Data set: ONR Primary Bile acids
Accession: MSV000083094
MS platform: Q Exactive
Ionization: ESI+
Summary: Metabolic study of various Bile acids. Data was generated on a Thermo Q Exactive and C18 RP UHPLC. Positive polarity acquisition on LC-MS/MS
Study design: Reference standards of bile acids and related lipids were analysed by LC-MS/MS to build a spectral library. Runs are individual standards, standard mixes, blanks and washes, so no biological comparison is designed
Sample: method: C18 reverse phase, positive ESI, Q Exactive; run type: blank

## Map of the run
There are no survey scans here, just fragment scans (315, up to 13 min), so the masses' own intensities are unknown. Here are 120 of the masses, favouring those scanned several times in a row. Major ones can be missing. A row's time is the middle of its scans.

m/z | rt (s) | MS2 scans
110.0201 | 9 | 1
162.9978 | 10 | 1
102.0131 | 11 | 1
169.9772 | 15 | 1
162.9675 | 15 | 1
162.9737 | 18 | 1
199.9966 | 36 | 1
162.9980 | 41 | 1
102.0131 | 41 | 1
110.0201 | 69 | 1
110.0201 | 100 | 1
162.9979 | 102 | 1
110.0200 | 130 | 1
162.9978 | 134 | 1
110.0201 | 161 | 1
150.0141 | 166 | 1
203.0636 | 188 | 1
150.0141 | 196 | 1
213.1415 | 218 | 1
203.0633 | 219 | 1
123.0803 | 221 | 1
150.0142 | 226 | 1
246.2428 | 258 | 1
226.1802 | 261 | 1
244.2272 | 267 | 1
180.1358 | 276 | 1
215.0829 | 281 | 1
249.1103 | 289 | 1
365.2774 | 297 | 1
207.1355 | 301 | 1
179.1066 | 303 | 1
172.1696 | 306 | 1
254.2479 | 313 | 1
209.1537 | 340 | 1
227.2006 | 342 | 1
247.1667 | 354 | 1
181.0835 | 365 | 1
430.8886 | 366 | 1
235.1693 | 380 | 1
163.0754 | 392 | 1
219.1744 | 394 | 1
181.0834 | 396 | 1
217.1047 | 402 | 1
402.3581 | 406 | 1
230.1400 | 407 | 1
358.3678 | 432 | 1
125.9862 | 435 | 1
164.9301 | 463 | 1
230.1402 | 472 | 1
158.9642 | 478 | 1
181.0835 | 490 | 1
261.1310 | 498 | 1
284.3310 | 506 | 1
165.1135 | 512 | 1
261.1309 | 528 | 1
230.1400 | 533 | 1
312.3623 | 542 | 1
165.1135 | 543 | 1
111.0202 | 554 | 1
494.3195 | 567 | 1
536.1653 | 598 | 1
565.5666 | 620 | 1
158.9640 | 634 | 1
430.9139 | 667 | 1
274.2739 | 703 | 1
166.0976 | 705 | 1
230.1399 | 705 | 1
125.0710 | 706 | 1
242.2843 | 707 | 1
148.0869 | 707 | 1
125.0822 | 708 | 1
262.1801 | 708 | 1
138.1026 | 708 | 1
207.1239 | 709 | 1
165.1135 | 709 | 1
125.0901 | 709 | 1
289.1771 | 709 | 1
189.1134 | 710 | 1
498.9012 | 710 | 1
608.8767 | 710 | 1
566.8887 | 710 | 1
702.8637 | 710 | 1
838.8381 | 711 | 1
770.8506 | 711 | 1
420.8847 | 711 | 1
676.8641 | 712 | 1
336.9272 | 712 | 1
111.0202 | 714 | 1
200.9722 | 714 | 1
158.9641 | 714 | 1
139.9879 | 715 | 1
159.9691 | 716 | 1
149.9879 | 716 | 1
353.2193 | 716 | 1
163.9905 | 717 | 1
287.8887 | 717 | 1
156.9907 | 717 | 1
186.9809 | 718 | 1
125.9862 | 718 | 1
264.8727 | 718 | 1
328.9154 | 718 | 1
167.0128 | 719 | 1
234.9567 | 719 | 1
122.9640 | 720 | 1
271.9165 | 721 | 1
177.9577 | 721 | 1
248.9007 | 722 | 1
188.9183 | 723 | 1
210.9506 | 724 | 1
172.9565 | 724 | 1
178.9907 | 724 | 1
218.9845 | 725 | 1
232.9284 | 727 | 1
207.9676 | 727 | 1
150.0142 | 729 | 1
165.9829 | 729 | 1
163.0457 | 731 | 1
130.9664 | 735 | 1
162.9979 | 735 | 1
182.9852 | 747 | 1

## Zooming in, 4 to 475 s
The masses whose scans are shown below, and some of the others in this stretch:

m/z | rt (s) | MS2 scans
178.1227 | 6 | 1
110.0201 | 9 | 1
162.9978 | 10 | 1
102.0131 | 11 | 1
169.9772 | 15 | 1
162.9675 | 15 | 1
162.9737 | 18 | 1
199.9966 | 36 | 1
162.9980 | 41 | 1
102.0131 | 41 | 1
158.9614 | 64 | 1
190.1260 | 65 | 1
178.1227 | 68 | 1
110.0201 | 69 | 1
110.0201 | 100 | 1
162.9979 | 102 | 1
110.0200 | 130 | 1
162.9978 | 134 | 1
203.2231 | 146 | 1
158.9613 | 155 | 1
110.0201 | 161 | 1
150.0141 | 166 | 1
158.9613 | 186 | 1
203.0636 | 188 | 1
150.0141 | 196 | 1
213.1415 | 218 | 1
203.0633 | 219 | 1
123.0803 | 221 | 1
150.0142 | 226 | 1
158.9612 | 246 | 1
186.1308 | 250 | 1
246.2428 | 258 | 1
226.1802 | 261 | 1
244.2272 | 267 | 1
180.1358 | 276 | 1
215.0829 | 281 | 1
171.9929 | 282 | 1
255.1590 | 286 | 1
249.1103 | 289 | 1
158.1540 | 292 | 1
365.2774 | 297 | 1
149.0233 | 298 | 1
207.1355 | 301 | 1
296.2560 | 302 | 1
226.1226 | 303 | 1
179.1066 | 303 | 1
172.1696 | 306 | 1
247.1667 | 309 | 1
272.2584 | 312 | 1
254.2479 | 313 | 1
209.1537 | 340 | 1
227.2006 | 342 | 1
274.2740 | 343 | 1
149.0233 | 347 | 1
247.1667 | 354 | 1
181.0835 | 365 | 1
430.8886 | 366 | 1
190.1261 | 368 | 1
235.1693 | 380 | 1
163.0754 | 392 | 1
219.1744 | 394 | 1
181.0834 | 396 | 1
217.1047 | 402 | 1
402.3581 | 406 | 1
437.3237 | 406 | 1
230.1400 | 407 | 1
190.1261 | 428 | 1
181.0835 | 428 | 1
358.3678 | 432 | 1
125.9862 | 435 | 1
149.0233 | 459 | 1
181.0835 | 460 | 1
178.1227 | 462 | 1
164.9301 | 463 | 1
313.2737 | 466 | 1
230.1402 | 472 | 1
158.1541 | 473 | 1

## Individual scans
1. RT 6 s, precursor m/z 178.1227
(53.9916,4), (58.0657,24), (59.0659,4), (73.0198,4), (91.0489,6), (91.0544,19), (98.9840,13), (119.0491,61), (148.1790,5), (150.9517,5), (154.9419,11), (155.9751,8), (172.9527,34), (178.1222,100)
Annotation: Composition C11H16NO+; not identified further.
Ranked candidates for C11H16NO [M]+:
  (2-formylphenyl)methyl-trimethylazanium, C[N+](C)(C)Cc1ccccc1C=O, p=24%
  trimethyl(phenacyl)azanium, C[N+](C)(C)CC(=O)c1ccccc1, p=14%
  (3-formylphenyl)methyl-trimethylazanium, C[N+](C)(C)Cc1cccc(C=O)c1, p=11%
  (4-formylphenyl)methyl-trimethylazanium, C[N+](C)(C)Cc1ccc(C=O)cc1, p=5%
  not listed, p=46%
Peaks:
  178.1222 = precursor
  119.0491 = C8H7O+ (C3H9N lost)
  91.0544 = C7H7+ (C4H9NO lost)
  58.0657 = C3H8N+ (C8H8O lost)

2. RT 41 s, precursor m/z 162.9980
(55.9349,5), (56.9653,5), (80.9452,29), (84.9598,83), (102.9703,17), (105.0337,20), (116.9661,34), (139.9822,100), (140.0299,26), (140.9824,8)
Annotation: Reads as inorganic or metal-containing ion. This scan alone may not settle the call.

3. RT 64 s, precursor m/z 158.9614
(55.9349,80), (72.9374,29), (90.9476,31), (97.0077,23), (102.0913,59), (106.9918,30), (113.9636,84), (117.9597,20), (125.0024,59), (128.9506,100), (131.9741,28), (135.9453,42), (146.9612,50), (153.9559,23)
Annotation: Reads as salt cluster ion.

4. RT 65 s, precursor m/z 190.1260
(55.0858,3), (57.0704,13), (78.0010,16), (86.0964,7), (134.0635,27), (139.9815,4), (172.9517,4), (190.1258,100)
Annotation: Likely formula C9H19NOS ([M+H]+, ion C9H20NOS+).
Peaks:
  190.1258 = precursor
  134.0635 = C5H12NOS+ (C4H8 lost)
  86.0964 = C5H12N+ (C4H8OS lost)
  78.0010 = CH4NOS+ (C8H16 lost)
  57.0704 = C4H9+ (C5H11NOS lost)

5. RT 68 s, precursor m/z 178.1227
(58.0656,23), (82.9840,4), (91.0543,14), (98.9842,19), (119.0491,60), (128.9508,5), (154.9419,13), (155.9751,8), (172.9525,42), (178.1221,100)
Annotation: Composition C11H16NO+; not identified further.
Ranked candidates for C11H16NO [M]+:
  (2-formylphenyl)methyl-trimethylazanium, C[N+](C)(C)Cc1ccccc1C=O, p=24%
  trimethyl(phenacyl)azanium, C[N+](C)(C)CC(=O)c1ccccc1, p=14%
  (3-formylphenyl)methyl-trimethylazanium, C[N+](C)(C)Cc1cccc(C=O)c1, p=11%
  (4-formylphenyl)methyl-trimethylazanium, C[N+](C)(C)Cc1ccc(C=O)cc1, p=5%
  not listed, p=46%
Peaks:
  178.1221 = precursor
  119.0491 = C8H7O+ (C3H9N lost)
  91.0543 = C7H7+ (C4H9NO lost)
  58.0656 = C3H8N+ (C8H8O lost)

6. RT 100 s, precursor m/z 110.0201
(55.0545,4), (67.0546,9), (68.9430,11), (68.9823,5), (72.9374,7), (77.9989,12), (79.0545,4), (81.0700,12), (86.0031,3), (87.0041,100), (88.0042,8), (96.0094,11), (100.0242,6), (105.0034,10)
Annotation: Reads as inorganic or metal-containing ion. This scan alone may not settle the call.

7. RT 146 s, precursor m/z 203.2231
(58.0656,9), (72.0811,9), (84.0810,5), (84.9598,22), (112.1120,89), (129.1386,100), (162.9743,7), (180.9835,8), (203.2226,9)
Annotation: [M+H]+, C10H26N4, NCCCNCCCCNCCCN, Spermine [level 2]. Belongs to Organic nitrogen compounds > Organonitrogen compounds.
Peaks:
  203.2226 = precursor
  129.1386 = C7H17N2+ from *CCCCNCCCN
  84.0810 = C5H10N+
  72.0811 = C4H10N+ (C6H17N3 lost)
  58.0656 = C3H8N+ (C7H19N3 lost)

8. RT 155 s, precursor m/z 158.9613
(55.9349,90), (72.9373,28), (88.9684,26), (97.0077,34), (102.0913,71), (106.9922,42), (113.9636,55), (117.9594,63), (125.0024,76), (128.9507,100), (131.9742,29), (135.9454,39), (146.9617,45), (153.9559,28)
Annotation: Reads as salt cluster ion.

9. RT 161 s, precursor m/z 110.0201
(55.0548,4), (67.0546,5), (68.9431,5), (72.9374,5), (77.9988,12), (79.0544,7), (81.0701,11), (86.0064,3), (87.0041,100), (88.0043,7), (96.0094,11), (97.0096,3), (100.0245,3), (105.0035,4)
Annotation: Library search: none. Formula: undetermined.

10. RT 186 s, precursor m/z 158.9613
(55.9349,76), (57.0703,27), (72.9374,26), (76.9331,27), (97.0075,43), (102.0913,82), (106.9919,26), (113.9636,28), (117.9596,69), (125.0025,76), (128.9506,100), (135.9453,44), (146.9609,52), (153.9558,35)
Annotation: Reads as inorganic or metal-containing ion.

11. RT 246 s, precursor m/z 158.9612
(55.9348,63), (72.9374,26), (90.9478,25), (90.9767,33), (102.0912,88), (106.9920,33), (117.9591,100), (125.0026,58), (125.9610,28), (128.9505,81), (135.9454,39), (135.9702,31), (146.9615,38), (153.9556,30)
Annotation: Reads as inorganic or metal-containing ion.

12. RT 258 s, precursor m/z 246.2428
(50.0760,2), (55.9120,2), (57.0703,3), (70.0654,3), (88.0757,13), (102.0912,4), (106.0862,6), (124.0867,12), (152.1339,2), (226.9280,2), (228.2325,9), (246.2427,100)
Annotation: Composition C14H32NO2+; not identified further. Class: Fatty Acyls.
Peaks:
  246.2427 = precursor
  228.2325 = C14H30NO+ (H2O lost)
  57.0703 = C4H9+ (C10H23NO2 lost)

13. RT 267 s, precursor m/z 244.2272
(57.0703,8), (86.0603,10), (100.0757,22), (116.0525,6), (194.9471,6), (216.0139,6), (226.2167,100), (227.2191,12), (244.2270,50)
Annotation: Likely formula C14H29NO2 ([M+H]+, ion C14H30NO2+).
Peaks:
  244.2270 = precursor
  226.2167 = C14H28NO+ (H2O lost)
  100.0757 = C5H10NO+ (C9H20O lost)
  86.0603 = C4H8NO+ (C10H22O lost)
  57.0703 = C4H9+ (C10H21NO2 lost)

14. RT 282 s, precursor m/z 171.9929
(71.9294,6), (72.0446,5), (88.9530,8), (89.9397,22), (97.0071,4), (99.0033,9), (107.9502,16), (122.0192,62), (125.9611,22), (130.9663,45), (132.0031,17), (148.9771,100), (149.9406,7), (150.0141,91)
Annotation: Reads as inorganic or metal-containing ion.

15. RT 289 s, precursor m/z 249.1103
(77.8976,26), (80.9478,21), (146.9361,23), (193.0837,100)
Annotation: Tentative composition C12H18NaO4+.
Peaks:
  193.0837 = C9H14NaO3+ (C3H4O lost)

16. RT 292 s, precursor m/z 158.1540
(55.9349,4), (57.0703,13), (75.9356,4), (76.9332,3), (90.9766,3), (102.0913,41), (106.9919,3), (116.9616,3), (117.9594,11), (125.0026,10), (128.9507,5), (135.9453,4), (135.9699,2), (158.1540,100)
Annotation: Likely formula C9H19NO ([M+H]+, ion C9H20NO+).
Peaks:
  158.1540 = precursor
  102.0913 = C5H12NO+ (C4H8 lost)
  57.0703 = C4H9+ (C5H11NO lost)

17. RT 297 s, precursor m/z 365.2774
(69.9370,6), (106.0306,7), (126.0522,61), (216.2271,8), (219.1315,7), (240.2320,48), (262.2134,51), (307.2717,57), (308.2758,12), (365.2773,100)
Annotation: Lauramidopropyl betaine, CCCCCCCCCCCC(=O)NCCC[N+](C)(C)CC(=O)[O-] or a close isomer (C19H38N2O3, [M+Na]+). Class: Carboxylic acids and derivatives.
Peaks:
  365.2773 = precursor
  307.2717 = C17H36N2NaO+ (C2H2O2 lost)
  262.2134 = C15H29NNaO+ (C4H9NO2 lost)
  240.2320 = C15H30NO+ (C4H8NNaO2 lost)
  126.0522 = C4H9NNaO2+

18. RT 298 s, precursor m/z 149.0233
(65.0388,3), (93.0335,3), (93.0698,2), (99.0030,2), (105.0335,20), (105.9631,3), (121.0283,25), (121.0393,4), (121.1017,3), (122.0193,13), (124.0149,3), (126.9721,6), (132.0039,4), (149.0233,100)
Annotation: Composition C8H5O3+; not identified further.
Peaks:
  149.0233 = precursor
  124.0149 = C6H4O3+•
  121.0283 = C7H5O2+ (CO lost)
  105.0335 = C7H5O+ (CO2 lost)
  93.0335 = C6H5O+ (C2O2 lost)
  65.0388 = C5H5+ (C3O3 lost)

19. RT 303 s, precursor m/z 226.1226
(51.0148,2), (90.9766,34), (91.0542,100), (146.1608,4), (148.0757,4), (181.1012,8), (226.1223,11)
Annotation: Composition C15H16NO+; not identified further.
Peaks:
  226.1223 = precursor
  181.1012 = C14H13+ (CH3NO lost)
  148.0757 = C9H10NO+ (C6H6 lost)
  91.0542 = C7H7+ (C8H9NO lost)

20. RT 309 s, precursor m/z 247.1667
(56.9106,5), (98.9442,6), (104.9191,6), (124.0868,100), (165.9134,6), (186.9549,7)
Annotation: The ion at 124.0868 would be the monomer if this is a proton-bound dimer. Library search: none. Formula: undetermined.

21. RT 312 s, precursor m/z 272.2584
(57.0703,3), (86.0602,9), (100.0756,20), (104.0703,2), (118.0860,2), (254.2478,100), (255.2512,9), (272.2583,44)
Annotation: Likely formula C16H33NO2 ([M+H]+, ion C16H34NO2+).
Ranked candidates for C16H33NO2 [M+H]+:
  CCCCCCCCCCCCN1CCOC(O)C1 (in silico), p=11%
  not listed, p=89%
Peaks:
  272.2583 = precursor
  254.2478 = C16H32NO+ (H2O lost)
  100.0756 = C5H10NO+ (C11H24O lost)
  86.0602 = C4H8NO+ (C12H26O lost)

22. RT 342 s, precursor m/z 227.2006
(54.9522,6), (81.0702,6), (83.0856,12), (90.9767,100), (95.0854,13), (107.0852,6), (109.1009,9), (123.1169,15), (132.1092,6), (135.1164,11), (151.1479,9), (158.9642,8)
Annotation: Likely formula C14H26O2 ([M+H]+, ion C14H27O2+). Some main peaks are unassigned, so the spectrum may be mixed.

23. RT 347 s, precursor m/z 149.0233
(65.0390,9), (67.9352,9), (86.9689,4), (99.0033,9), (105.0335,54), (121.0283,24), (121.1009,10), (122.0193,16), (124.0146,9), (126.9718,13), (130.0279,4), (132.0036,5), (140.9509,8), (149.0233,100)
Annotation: Composition C8H5O3+; not identified further.
Peaks:
  149.0233 = precursor
  124.0146 = C6H4O3+•
  121.0283 = C7H5O2+ (CO lost)
  105.0335 = C7H5O+ (CO2 lost)
  65.0390 = C5H5+ (C3O3 lost)

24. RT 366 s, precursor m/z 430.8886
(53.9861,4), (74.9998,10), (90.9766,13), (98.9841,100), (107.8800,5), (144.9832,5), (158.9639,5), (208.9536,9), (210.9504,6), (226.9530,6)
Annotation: Reads as inorganic or metal-containing ion. This scan alone may not settle the call.

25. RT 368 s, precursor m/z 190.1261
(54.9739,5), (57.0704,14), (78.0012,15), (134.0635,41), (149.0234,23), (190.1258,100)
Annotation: Likely formula C9H19NOS ([M+H]+, ion C9H20NOS+).
Peaks:
  190.1258 = precursor
  134.0635 = C5H12NOS+ (C4H8 lost)
  78.0012 = CH4NOS+ (C8H16 lost)
  57.0704 = C4H9+ (C5H11NOS lost)

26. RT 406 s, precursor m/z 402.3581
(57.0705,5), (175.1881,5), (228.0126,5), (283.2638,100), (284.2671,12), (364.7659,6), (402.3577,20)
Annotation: Tentative composition C23H48NO4+.
Peaks:
  402.3577 = precursor
  283.2638 = C18H35O2+ (C5H13NO2 lost)
  57.0705 = C4H9+

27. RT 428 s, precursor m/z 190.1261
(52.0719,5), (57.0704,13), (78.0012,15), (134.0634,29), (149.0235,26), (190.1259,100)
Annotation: Likely formula C9H19NOS ([M+H]+, ion C9H20NOS+).
Peaks:
  190.1259 = precursor
  134.0634 = C5H12NOS+ (C4H8 lost)
  78.0012 = CH4NOS+ (C8H16 lost)
  57.0704 = C4H9+ (C5H11NOS lost)

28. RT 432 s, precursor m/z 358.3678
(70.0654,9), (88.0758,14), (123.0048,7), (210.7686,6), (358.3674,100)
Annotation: Composition C22H48NO2+; not identified further.
Ranked candidates for C22H47NO2 [M+H]+:
  Stearyldiethanolamine, CCCCCCCCCCCCCCCCCCN(CCO)CCO, p=29%
  not listed, p=71%
Peaks:
  358.3674 = precursor
  88.0758 = C4H10NO+
  70.0654 = C4H8N+

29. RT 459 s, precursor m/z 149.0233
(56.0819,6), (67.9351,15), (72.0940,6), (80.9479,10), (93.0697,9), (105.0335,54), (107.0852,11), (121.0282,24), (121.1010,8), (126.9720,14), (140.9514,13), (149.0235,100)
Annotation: Composition C8H5O3+; not identified further. This scan alone may not settle the call.

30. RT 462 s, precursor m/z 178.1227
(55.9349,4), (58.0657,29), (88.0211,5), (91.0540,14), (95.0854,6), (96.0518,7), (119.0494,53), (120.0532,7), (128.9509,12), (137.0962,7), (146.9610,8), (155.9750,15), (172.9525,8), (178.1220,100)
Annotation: Likely formula C11H16NO ([M]+, ion C11H16NO+).
Ranked candidates for C11H16NO [M]+:
  (2-formylphenyl)methyl-trimethylazanium, C[N+](C)(C)Cc1ccccc1C=O, p=18%
  trimethyl(phenacyl)azanium, C[N+](C)(C)CC(=O)c1ccccc1, p=14%
  (3-formylphenyl)methyl-trimethylazanium, C[N+](C)(C)Cc1cccc(C=O)c1, p=12%
  (4-formylphenyl)methyl-trimethylazanium, C[N+](C)(C)Cc1ccc(C=O)cc1, p=10%
  not listed, p=46%
Peaks:
  178.1220 = precursor
  137.0962 = C9H13O+ (C2H3N lost)
  119.0494 = C8H7O+ (C3H9N lost)
  95.0854 = C7H11+ (C4H5NO lost)
  91.0540 = C7H7+ (C4H9NO lost)
  58.0657 = C3H8N+ (C8H8O lost)

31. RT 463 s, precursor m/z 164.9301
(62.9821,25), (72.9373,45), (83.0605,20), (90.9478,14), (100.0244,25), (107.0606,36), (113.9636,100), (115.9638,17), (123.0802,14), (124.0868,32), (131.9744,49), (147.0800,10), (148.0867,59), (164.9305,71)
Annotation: Reads as iron adduct ion (FeC2H5O3S+).

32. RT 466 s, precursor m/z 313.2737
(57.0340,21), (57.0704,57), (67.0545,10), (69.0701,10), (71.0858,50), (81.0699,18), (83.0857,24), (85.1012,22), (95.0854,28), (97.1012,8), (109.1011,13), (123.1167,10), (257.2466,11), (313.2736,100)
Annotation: Composition C19H37O3+; not identified further. Class: Glycerolipids.
Peaks:
  313.2736 = precursor
  257.2466 = C16H33O2+ (C3H4O lost)
  123.1167 = C9H15+ (C10H22O3 lost)
  109.1011 = C8H13+
  97.1012 = C7H13+
  95.0854 = C7H11+
  85.1012 = C6H13+
  83.0857 = C6H11+
  81.0699 = C6H9+
  71.0858 = C5H11+
  69.0701 = C5H9+
  67.0545 = C5H7+
  57.0704 = C4H9+
  57.0340 = C3H5O+

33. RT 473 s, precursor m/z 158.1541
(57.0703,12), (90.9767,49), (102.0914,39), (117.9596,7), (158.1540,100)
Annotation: Likely formula C9H19NO ([M+H]+, ion C9H20NO+).

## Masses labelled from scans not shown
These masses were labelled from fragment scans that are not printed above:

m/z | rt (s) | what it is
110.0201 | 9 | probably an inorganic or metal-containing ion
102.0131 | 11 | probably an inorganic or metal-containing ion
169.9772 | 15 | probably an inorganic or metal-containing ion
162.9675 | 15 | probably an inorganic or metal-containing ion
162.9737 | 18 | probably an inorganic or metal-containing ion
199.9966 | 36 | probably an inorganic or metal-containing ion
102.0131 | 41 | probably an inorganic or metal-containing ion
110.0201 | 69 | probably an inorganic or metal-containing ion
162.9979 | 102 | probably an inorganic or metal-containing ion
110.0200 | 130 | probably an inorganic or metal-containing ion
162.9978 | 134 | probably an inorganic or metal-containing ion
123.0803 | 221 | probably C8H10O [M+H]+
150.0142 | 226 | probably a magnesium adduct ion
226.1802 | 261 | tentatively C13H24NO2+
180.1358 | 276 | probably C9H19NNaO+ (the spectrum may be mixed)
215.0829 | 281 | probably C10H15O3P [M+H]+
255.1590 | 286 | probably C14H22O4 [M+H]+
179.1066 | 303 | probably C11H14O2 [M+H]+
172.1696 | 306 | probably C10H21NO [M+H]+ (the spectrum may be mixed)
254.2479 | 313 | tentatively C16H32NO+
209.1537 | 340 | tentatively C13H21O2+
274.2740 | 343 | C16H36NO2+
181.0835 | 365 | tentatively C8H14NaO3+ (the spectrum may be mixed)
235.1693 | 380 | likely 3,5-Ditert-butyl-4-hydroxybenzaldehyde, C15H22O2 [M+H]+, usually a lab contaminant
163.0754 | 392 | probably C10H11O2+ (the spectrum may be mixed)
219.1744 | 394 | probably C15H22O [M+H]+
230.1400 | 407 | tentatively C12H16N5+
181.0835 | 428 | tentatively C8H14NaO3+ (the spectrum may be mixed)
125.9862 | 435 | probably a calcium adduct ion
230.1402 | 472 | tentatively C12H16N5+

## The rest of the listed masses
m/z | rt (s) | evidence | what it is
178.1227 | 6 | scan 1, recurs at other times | C11H16NO+ (perhaps background, or a peak's tail)
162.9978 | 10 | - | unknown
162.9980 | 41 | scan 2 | probably an inorganic or metal-containing ion
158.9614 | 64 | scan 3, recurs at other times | probably a salt cluster ion (perhaps background, or a peak's tail)
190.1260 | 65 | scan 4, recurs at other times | probably C9H19NOS [M+H]+ (perhaps background, or a peak's tail)
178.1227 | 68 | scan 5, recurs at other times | C11H16NO+ (perhaps background, or a peak's tail)
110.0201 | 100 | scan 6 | probably an inorganic or metal-containing ion
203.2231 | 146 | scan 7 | putatively Spermine, C10H26N4 [M+H]+
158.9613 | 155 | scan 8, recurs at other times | probably a salt cluster ion (perhaps background, or a peak's tail)
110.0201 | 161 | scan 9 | unknown
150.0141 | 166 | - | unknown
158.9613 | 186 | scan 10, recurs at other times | probably an inorganic or metal-containing ion (perhaps background, or a peak's tail)
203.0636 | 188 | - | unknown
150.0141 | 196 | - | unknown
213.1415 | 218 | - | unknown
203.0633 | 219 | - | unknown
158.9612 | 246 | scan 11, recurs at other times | probably an inorganic or metal-containing ion (perhaps background, or a peak's tail)
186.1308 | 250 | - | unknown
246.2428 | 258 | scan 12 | C14H32NO2+
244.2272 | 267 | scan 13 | probably C14H29NO2 [M+H]+
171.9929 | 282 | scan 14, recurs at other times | probably an inorganic or metal-containing ion (perhaps background, or a peak's tail)
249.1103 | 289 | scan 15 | tentatively C12H18NaO4+
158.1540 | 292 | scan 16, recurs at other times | probably C9H19NO [M+H]+ (perhaps background, or a peak's tail)
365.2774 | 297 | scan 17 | Lauramidopropyl betaine or an isomer, C19H38N2O3 [M+Na]+, usually a lab contaminant
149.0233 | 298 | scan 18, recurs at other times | C8H5O3+ (perhaps background, or a peak's tail)
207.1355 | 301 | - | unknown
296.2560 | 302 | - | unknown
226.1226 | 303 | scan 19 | C15H16NO+
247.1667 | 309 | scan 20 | unknown
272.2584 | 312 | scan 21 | probably C16H33NO2 [M+H]+
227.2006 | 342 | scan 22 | probably C14H26O2 [M+H]+ (the spectrum may be mixed)
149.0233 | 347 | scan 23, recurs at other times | C8H5O3+ (perhaps background, or a peak's tail)
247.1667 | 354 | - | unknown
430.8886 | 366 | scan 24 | probably an inorganic or metal-containing ion
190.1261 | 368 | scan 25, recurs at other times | probably C9H19NOS [M+H]+ (perhaps background, or a peak's tail)
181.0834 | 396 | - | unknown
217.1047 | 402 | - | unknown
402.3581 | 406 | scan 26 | tentatively C23H48NO4+
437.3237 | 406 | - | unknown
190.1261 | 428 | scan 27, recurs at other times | probably C9H19NOS [M+H]+ (perhaps background, or a peak's tail)
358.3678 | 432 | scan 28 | C22H48NO2+
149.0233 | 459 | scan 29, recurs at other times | probably C8H5O3+ (perhaps background, or a peak's tail)
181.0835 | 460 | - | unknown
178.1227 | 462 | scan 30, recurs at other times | probably C11H16NO [M]+ (perhaps background, or a peak's tail)
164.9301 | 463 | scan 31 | probably an iron adduct ion
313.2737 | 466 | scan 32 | C19H37O3+
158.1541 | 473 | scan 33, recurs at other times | probably C9H19NO [M+H]+ (perhaps background, or a peak's tail)